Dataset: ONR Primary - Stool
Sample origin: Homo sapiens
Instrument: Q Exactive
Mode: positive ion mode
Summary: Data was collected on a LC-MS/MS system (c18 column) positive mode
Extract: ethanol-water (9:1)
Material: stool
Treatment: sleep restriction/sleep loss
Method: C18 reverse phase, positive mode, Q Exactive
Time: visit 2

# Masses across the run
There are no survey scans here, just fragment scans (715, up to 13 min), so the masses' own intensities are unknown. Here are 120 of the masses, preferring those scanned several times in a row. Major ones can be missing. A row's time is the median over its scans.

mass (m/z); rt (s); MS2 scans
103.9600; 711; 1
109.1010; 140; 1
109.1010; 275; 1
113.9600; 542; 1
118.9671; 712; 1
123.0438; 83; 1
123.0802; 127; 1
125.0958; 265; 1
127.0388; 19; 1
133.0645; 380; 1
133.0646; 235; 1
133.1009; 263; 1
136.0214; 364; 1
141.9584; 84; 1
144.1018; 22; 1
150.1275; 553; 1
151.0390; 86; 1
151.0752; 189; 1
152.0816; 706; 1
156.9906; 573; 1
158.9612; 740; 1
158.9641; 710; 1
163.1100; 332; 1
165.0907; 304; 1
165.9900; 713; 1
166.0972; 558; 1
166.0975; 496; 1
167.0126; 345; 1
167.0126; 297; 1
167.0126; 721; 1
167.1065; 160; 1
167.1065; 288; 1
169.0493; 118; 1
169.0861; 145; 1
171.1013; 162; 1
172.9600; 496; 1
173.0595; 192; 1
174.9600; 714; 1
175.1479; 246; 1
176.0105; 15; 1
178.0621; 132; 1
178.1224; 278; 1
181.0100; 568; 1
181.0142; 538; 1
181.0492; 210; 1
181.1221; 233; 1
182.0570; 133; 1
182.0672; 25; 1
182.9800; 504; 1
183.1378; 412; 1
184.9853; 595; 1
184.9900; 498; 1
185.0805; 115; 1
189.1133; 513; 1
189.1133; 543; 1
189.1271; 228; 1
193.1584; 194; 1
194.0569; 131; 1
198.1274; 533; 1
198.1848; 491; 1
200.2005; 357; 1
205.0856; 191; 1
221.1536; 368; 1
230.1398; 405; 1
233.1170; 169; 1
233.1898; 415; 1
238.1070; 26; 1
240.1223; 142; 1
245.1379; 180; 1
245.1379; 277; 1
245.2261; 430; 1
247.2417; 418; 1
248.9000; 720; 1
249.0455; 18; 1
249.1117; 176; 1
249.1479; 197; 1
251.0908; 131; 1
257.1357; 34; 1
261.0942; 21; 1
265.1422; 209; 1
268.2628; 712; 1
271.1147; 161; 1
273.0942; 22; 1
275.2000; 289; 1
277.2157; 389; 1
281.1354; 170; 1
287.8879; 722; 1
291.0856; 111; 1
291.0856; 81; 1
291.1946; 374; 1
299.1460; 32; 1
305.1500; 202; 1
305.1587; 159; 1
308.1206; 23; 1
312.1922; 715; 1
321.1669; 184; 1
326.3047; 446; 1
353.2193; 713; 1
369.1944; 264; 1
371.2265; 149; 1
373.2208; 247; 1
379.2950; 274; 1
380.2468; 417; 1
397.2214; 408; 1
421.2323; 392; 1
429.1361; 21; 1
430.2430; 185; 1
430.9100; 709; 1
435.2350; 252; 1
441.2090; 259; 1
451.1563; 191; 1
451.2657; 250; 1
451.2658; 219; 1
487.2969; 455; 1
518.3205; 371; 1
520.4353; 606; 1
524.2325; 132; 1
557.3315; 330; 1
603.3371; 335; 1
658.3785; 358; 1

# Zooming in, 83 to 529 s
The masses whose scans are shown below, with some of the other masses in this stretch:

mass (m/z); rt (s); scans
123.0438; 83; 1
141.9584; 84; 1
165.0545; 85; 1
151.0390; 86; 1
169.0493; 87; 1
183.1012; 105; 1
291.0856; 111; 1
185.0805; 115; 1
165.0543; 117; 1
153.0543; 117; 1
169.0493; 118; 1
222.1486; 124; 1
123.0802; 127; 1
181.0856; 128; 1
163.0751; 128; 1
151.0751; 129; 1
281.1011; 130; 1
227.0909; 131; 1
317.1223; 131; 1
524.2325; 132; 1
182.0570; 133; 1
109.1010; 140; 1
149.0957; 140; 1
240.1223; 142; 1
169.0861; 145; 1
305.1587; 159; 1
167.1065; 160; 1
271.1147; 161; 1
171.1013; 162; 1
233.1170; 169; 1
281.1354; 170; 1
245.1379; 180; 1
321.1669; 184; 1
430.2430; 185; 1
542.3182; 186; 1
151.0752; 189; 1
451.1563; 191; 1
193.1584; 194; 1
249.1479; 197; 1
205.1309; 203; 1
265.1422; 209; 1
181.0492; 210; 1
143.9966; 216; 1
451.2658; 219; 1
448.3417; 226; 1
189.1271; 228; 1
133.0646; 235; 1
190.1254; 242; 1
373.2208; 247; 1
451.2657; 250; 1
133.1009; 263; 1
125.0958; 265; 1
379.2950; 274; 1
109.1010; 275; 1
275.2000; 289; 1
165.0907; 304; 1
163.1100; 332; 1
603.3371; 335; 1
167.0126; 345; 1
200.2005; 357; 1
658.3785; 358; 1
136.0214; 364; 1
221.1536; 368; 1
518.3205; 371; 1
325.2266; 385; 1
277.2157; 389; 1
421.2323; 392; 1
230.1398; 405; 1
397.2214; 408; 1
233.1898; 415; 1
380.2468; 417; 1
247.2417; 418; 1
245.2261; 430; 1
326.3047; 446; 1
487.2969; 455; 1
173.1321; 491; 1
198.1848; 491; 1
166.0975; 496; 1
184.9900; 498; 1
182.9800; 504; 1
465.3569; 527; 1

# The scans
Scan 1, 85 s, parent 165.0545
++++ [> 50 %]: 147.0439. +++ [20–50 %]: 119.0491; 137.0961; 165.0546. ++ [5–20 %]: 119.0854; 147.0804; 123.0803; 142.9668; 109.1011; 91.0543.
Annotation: Composition C9H9O3+; not identified further. Confidence 1.00. Class: Cinnamic acids and derivatives.
Assigned peaks:
91.0543 C7H7+
119.0491 C8H7O+
147.0439 C9H7O2+
165.0546 C9H9O3+ precursor

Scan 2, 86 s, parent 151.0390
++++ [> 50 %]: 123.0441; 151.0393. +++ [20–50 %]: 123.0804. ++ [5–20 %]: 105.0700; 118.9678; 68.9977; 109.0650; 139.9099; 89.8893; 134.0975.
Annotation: Composition C8H7O3+; not identified further. Confidence 1.00.
Ranked candidates:
2,6-bis(hydroxymethyl)cyclohexa-2,5-diene-1,4-dione, O=C1C=C(CO)C(=O)C(CO)=C1 as [M+H-H2O]+: 0.07
4-methyl-3,6-dioxocyclohexa-1,4-diene-1-carbaldehyde, CC1=CC(=O)C(C=O)=CC1=O as [M+H]+: 0.04
3,5-dihydroxy-4,6-dimethylcyclohexa-3,5-diene-1,2-dione, CC1=C(O)C(=O)C(=O)C(C)=C1O as [M+H-H2O]+: 0.03
other: 0.86
Assigned peaks:
68.9977 C3HO2+
123.0441 C7H7O2+
151.0393 C8H7O3+ precursor

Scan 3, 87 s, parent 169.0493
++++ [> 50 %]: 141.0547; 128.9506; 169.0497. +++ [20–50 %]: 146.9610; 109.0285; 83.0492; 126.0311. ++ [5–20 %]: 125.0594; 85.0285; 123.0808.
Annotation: C8H9O4+; most likely C8H8O4 as [M+H]+. No structure assigned. Confidence 0.91.
Ranked candidates for C8H8O4 [M+H]+:
2,6-Dimethoxyquinone, COC1=CC(=O)C=C(OC)C1=O: 0.17
3-hydroxy-4-methoxy-6-oxocyclohexa-2,4-diene-1-carbaldehyde, COC1=CC(=O)C(C=O)C=C1O: 0.13
other: 0.70
Assigned peaks:
83.0492 C5H7O+
85.0285 C4H5O2+
109.0285 C6H5O2+
125.0594 C7H9O2+
126.0311 C6H6O3+•
141.0547 C7H9O3+
169.0497 C8H9O4+ precursor

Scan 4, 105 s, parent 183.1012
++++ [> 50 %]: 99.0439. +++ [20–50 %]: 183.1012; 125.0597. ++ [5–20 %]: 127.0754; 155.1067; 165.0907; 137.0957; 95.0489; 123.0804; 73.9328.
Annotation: Composition C10H15O3+; not identified further. Confidence 1.00.
Assigned peaks:
95.0489 C6H7O+
99.0439 C5H7O2+
123.0804 C8H11O+
125.0597 C7H9O2+
127.0754 C7H11O2+
137.0957 C9H13O+
155.1067 C9H15O2+
165.0907 C10H13O2+
183.1012 C10H15O3+ precursor

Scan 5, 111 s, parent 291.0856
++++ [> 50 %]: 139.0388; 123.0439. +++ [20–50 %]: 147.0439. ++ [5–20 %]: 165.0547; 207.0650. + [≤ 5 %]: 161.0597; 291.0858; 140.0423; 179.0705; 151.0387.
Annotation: [M+H]+, C15H14O6, Oc1cc(O)c2c(c1)OC(c1ccc(O)c(O)c1)C(O)C2, epicatechin [level 2] The spectrum does not separate it from 3`,4,4`,5,7-Pentahydroxyflavan (Oc1cc(O)c2c(c1)OC(c1ccc(O)c(O)c1)CC2O).
Assigned peaks:
123.0439 C7H7O2+
139.0388 C7H7O3+
147.0439 C9H7O2+
151.0387 C8H7O3+
161.0597 C10H9O2+
165.0547 C9H9O3+
179.0705 C10H11O3+
207.0650 C11H11O4+
291.0858 C15H15O6+ precursor

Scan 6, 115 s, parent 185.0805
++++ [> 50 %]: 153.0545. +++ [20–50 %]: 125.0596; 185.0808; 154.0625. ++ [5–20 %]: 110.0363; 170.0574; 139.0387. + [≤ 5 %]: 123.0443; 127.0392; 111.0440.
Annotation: Putatively 3,4,5-Trimethoxyphenol (C9H12O4, [M+H]+): COc1cc(O)cc(OC)c1OC. Compound class: Benzenoids > Phenols.
Assigned peaks:
111.0440 C6H7O2+
123.0443 C7H7O2+
125.0596 C7H9O2+
127.0392 C6H7O3+
139.0387 C7H7O3+
153.0545 C8H9O3+
154.0625 C8H10O3+•
185.0808 C9H13O4+ precursor

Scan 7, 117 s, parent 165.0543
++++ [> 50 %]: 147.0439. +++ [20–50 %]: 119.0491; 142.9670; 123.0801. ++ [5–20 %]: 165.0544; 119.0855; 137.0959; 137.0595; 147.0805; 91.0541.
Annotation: Composition C9H9O3+; not identified further. Confidence 1.00.
Assigned peaks:
91.0541 C7H7+
119.0491 C8H7O+
137.0595 C8H9O2+
147.0439 C9H7O2+
165.0544 C9H9O3+ precursor

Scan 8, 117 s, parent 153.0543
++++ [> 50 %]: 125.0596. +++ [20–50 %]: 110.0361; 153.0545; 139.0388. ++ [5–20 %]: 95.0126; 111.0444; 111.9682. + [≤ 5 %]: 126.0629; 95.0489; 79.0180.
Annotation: Composition C8H9O3+; not identified further. May be an in-source fragment. Confidence 1.00.
Assigned peaks:
95.0126 C5H3O2+
110.0361 C6H6O2+•
111.0444 C6H7O2+
125.0596 C7H9O2+
139.0388 C7H7O3+
153.0545 C8H9O3+ precursor

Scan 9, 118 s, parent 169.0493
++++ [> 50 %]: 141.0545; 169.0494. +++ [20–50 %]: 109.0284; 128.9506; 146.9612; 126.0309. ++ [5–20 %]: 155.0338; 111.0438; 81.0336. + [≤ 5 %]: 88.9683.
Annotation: C8H9O4+; most likely C8H8O4 as [M+H]+. No structure assigned. Confidence 0.99.
Assigned peaks:
81.0336 C5H5O+
109.0284 C6H5O2+
111.0438 C6H7O2+
126.0309 C6H6O3+•
141.0545 C7H9O3+
155.0338 C7H7O4+
169.0494 C8H9O4+ precursor

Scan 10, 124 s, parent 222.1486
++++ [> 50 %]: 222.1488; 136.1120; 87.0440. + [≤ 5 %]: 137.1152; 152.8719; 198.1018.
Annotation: Composition C13H20NO2+; not identified further. Confidence 0.98.
Assigned peaks:
87.0440 C4H7O2+
136.1120 C9H14N+
222.1488 C13H20NO2+ precursor

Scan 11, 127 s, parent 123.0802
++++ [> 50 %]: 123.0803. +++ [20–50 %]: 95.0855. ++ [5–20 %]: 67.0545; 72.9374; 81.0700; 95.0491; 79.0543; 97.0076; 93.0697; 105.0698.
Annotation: Composition C8H11O+; not identified further. Confidence 1.00.
Assigned peaks:
67.0545 C5H7+
79.0543 C6H7+
81.0700 C6H9+
93.0697 C7H9+
95.0491 C6H7O+
95.0855 C7H11+
105.0698 C8H9+
123.0803 C8H11O+ precursor

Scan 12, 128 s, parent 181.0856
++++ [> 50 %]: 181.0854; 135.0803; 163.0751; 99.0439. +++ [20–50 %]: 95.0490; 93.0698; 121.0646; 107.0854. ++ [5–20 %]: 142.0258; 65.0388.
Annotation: Composition C10H13O3+; not identified further. Confidence 1.00.
Assigned peaks:
65.0388 C5H5+
93.0698 C7H9+
95.0490 C6H7O+
99.0439 C5H7O2+
107.0854 C8H11+
121.0646 C8H9O+
135.0803 C9H11O+
163.0751 C10H11O2+
181.0854 C10H13O3+ precursor

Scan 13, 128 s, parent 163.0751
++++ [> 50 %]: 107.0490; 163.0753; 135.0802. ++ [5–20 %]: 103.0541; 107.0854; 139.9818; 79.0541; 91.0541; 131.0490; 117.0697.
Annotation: Composition C10H11O2+; not identified further. May be an in-source fragment. Confidence 1.00.
Assigned peaks:
79.0541 C6H7+
91.0541 C7H7+
103.0541 C8H7+
107.0490 C7H7O+
107.0854 C8H11+
117.0697 C9H9+
131.0490 C9H7O+
135.0802 C9H11O+
163.0753 C10H11O2+ precursor

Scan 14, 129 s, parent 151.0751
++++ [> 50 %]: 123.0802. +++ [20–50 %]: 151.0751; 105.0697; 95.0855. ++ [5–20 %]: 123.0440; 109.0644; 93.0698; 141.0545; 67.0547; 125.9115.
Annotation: Composition C9H11O2+; not identified further. May be an in-source fragment. Confidence 1.00.
Assigned peaks:
67.0547 C5H7+
93.0698 C7H9+
95.0855 C7H11+
105.0697 C8H9+
109.0644 C7H9O+
123.0440 C7H7O2+
123.0802 C8H11O+
151.0751 C9H11O2+ precursor

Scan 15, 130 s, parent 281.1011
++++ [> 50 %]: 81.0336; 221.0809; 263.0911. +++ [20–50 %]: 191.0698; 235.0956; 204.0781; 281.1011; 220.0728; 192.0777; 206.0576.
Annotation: Composition C14H17O6+; not identified further. Confidence 0.99.
Assigned peaks:
81.0336 C5H5O+
191.0698 C11H11O3+
192.0777 C11H12O3+•
204.0781 C12H12O3+•
206.0576 C11H10O4+•
220.0728 C12H12O4+•
221.0809 C12H13O4+
235.0956 C13H15O4+
263.0911 C14H15O5+
281.1011 C14H17O6+ precursor

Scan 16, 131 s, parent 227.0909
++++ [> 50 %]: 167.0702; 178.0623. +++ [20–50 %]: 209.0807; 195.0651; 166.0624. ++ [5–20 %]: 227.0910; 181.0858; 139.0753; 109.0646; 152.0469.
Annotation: Composition C11H15O5+; not identified further. Confidence 1.00.
Assigned peaks:
109.0646 C7H9O+
139.0753 C8H11O2+
166.0624 C9H10O3+•
167.0702 C9H11O3+
178.0623 C10H10O3+•
181.0858 C10H13O3+
195.0651 C10H11O4+
209.0807 C11H13O4+
227.0910 C11H15O5+ precursor

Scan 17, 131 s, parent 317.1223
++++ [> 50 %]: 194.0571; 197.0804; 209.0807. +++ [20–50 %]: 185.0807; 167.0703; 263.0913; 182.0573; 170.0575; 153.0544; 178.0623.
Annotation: C14H21O8+; most likely C14H20O8 as [M+H]+. No structure assigned. Confidence 0.97.
Assigned peaks:
153.0544 C8H9O3+
167.0703 C9H11O3+
170.0575 C8H10O4+•
178.0623 C10H10O3+•
182.0573 C9H10O4+•
185.0807 C9H13O4+
194.0571 C10H10O4+•
197.0804 C10H13O4+
209.0807 C11H13O4+
263.0913 C14H15O5+

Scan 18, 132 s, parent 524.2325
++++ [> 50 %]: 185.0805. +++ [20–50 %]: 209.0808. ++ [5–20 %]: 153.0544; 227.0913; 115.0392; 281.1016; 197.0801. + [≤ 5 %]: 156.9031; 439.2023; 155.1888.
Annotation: C22H38NO13+; most likely C22H34O13 as [M+NH4]+. No structure assigned. Confidence 0.98.
Assigned peaks:
115.0392 C5H7O3+
153.0544 C8H9O3+
185.0805 C9H13O4+
197.0801 C10H13O4+
209.0808 C11H13O4+
227.0913 C11H15O5+
281.1016 C14H17O6+

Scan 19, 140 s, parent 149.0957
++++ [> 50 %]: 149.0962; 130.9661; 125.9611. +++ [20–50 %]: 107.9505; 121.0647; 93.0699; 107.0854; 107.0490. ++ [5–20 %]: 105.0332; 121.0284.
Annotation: Composition C10H13O+; not identified further.

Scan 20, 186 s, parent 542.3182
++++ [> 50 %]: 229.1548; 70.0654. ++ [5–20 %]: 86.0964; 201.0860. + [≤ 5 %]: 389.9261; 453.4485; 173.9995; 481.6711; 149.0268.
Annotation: C25H44N5O8+; most likely C25H43N5O8 as [M+H]+. No structure assigned. Confidence 0.80.
Assigned peaks:
70.0654 C4H8N+
86.0964 C5H12N+
201.0860 C8H13N2O4+
229.1548 C11H21N2O3+

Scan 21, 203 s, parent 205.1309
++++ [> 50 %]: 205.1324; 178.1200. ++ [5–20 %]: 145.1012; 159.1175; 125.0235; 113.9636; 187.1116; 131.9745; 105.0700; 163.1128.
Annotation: Composition C10H18N2NaO+; not identified further. A better scan would help confirm this. Confidence 0.92.
Assigned peaks:
105.0700 C8H9+
178.1200 C9H17NNaO+
205.1324 C10H18N2NaO+ precursor

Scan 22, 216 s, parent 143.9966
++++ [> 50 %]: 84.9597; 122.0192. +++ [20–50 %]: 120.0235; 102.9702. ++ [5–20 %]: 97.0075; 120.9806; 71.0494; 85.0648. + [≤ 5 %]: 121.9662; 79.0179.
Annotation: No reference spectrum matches. No confident formula.

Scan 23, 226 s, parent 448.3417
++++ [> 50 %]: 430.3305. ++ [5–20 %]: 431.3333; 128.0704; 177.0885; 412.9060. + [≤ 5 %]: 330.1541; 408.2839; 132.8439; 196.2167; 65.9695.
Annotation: Composition C27H46NO4+; not identified further. A better scan would help confirm this. Confidence 0.98.
Assigned peaks:
128.0704 C6H10NO2+
430.3305 C27H44NO3+

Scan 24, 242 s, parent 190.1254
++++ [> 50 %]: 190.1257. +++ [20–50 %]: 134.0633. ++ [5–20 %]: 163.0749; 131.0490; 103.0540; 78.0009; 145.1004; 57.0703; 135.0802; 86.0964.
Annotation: Best ion formula, uncertain: C9H20NOS+. This spectrum alone may not be enough to confirm it.

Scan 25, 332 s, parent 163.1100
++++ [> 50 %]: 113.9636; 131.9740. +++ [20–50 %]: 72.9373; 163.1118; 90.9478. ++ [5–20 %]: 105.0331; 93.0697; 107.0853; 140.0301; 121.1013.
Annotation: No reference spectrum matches. No confident formula. Low-mass fragments fit 121.1013 C9H13+, 107.0853 C8H11+, 105.0331 C7H5O+, 93.0697 C7H9+.

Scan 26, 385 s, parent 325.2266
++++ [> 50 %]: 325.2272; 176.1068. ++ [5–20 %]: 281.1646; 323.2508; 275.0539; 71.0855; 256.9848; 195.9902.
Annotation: Best ion formula, uncertain: C21H29N2O+. Confidence 0.72. Class: Benzene and substituted derivatives.
Assigned peaks:
71.0855 C5H11+
176.1068 C11H14NO+
281.1646 C18H21N2O+
325.2272 C21H29N2O+ precursor

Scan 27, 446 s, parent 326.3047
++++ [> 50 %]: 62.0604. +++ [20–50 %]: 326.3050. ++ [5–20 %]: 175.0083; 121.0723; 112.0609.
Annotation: Likely the lipid NAE 18:1 (C20H39NO2, [M+H]+). Confidence 0.84.
Assigned peaks:
62.0604 C2H8NO+
326.3050 C20H40NO2+ precursor

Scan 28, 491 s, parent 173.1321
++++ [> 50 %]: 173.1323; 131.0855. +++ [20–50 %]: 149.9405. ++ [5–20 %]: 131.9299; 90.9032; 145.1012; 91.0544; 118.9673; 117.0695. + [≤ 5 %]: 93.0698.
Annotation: Composition C13H17+; not identified further.

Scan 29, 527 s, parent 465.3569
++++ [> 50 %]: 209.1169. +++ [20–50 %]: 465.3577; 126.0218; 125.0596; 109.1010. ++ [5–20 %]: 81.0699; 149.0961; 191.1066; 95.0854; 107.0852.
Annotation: C28H49O5+; most likely C28H48O5 as [M+H]+. No structure assigned. Confidence 0.77.
Assigned peaks:
81.0699 C6H9+
95.0854 C7H11+
107.0852 C8H11+
109.1010 C8H13+
125.0596 C7H9O2+
149.0961 C10H13O+
191.1066 C12H15O2+
209.1169 C12H17O3+
465.3577 C28H49O5+ precursor

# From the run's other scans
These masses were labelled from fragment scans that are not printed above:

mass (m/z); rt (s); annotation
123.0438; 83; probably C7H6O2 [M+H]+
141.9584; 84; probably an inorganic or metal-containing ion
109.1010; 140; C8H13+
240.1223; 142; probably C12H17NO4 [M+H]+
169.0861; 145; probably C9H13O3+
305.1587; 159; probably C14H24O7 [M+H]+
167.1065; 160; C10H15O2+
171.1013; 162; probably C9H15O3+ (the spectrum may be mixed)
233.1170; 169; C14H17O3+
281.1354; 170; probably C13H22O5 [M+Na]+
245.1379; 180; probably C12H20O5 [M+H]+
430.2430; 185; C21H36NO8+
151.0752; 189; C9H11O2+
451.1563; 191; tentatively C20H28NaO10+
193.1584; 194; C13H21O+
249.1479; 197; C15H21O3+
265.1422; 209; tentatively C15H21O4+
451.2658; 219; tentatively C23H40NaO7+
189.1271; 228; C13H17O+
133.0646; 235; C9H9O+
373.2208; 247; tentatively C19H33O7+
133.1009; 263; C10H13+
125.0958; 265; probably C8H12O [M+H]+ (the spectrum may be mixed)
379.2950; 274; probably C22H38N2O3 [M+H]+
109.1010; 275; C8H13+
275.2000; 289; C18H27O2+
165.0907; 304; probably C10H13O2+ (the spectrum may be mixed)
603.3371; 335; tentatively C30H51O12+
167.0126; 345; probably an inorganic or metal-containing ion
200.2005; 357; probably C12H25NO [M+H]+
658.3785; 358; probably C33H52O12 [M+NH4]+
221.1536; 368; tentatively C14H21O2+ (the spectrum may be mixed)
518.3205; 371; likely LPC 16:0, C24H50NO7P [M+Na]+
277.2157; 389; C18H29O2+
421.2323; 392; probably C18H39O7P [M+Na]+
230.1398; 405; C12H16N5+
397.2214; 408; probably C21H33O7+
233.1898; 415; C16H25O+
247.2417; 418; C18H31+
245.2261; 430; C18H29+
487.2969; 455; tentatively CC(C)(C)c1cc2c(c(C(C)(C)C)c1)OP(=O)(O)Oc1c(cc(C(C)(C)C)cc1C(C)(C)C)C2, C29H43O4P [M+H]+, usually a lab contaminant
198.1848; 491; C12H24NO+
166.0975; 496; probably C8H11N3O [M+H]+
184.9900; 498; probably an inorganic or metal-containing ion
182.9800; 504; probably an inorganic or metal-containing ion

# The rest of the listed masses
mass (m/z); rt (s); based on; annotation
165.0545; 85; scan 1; C9H9O3+
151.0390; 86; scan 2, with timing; probably [M+H-H2O]+ of the molecule that gives 169.0493 (C8H8O4)
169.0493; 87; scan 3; probably C8H8O4 [M+H]+
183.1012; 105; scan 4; C10H15O3+
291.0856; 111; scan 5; putatively epicatechin or an isomer, C15H14O6 [M+H]+
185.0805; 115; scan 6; putatively 3,4,5-Trimethoxyphenol, C9H12O4 [M+H]+
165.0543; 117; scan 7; C9H9O3+
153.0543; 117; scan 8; C8H9O3+
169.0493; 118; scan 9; probably C8H8O4 [M+H]+
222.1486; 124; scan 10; C13H20NO2+
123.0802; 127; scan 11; C8H11O+
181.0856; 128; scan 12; C10H13O3+
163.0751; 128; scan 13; C10H11O2+
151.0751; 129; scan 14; C9H11O2+
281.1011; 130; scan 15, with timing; probably [M+H-2H2O]+ of the molecule that gives 317.1223 (C14H20O8)
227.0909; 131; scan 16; C11H15O5+
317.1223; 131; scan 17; probably C14H20O8 [M+H]+
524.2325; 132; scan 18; probably C22H34O13 [M+NH4]+
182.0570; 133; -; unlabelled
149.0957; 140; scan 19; probably C10H13O+
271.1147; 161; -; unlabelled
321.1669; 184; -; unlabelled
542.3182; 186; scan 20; probably C25H43N5O8 [M+H]+
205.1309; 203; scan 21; probably C10H18N2NaO+
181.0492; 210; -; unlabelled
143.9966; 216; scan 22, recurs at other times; unlabelled (perhaps background, or a peak's tail)
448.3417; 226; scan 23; probably C27H46NO4+
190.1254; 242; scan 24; tentatively C9H20NOS+
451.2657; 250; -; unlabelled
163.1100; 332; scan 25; unlabelled
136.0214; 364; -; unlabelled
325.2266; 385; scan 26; tentatively C21H29N2O+
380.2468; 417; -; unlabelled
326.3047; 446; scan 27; likely NAE 18:1, C20H39NO2 [M+H]+
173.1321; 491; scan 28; probably C13H17+
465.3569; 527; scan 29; probably C28H48O5 [M+H]+

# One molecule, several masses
- At 87 s, 2 masses probably come from one molecule, C8H8O4: 169.0493 [M+H]+ and 151.0390 [M+H-H2O]+.
- At 131 s, 2 masses probably come from one molecule, C14H20O8: 317.1223 [M+H]+ and 281.1011 [M+H-2H2O]+.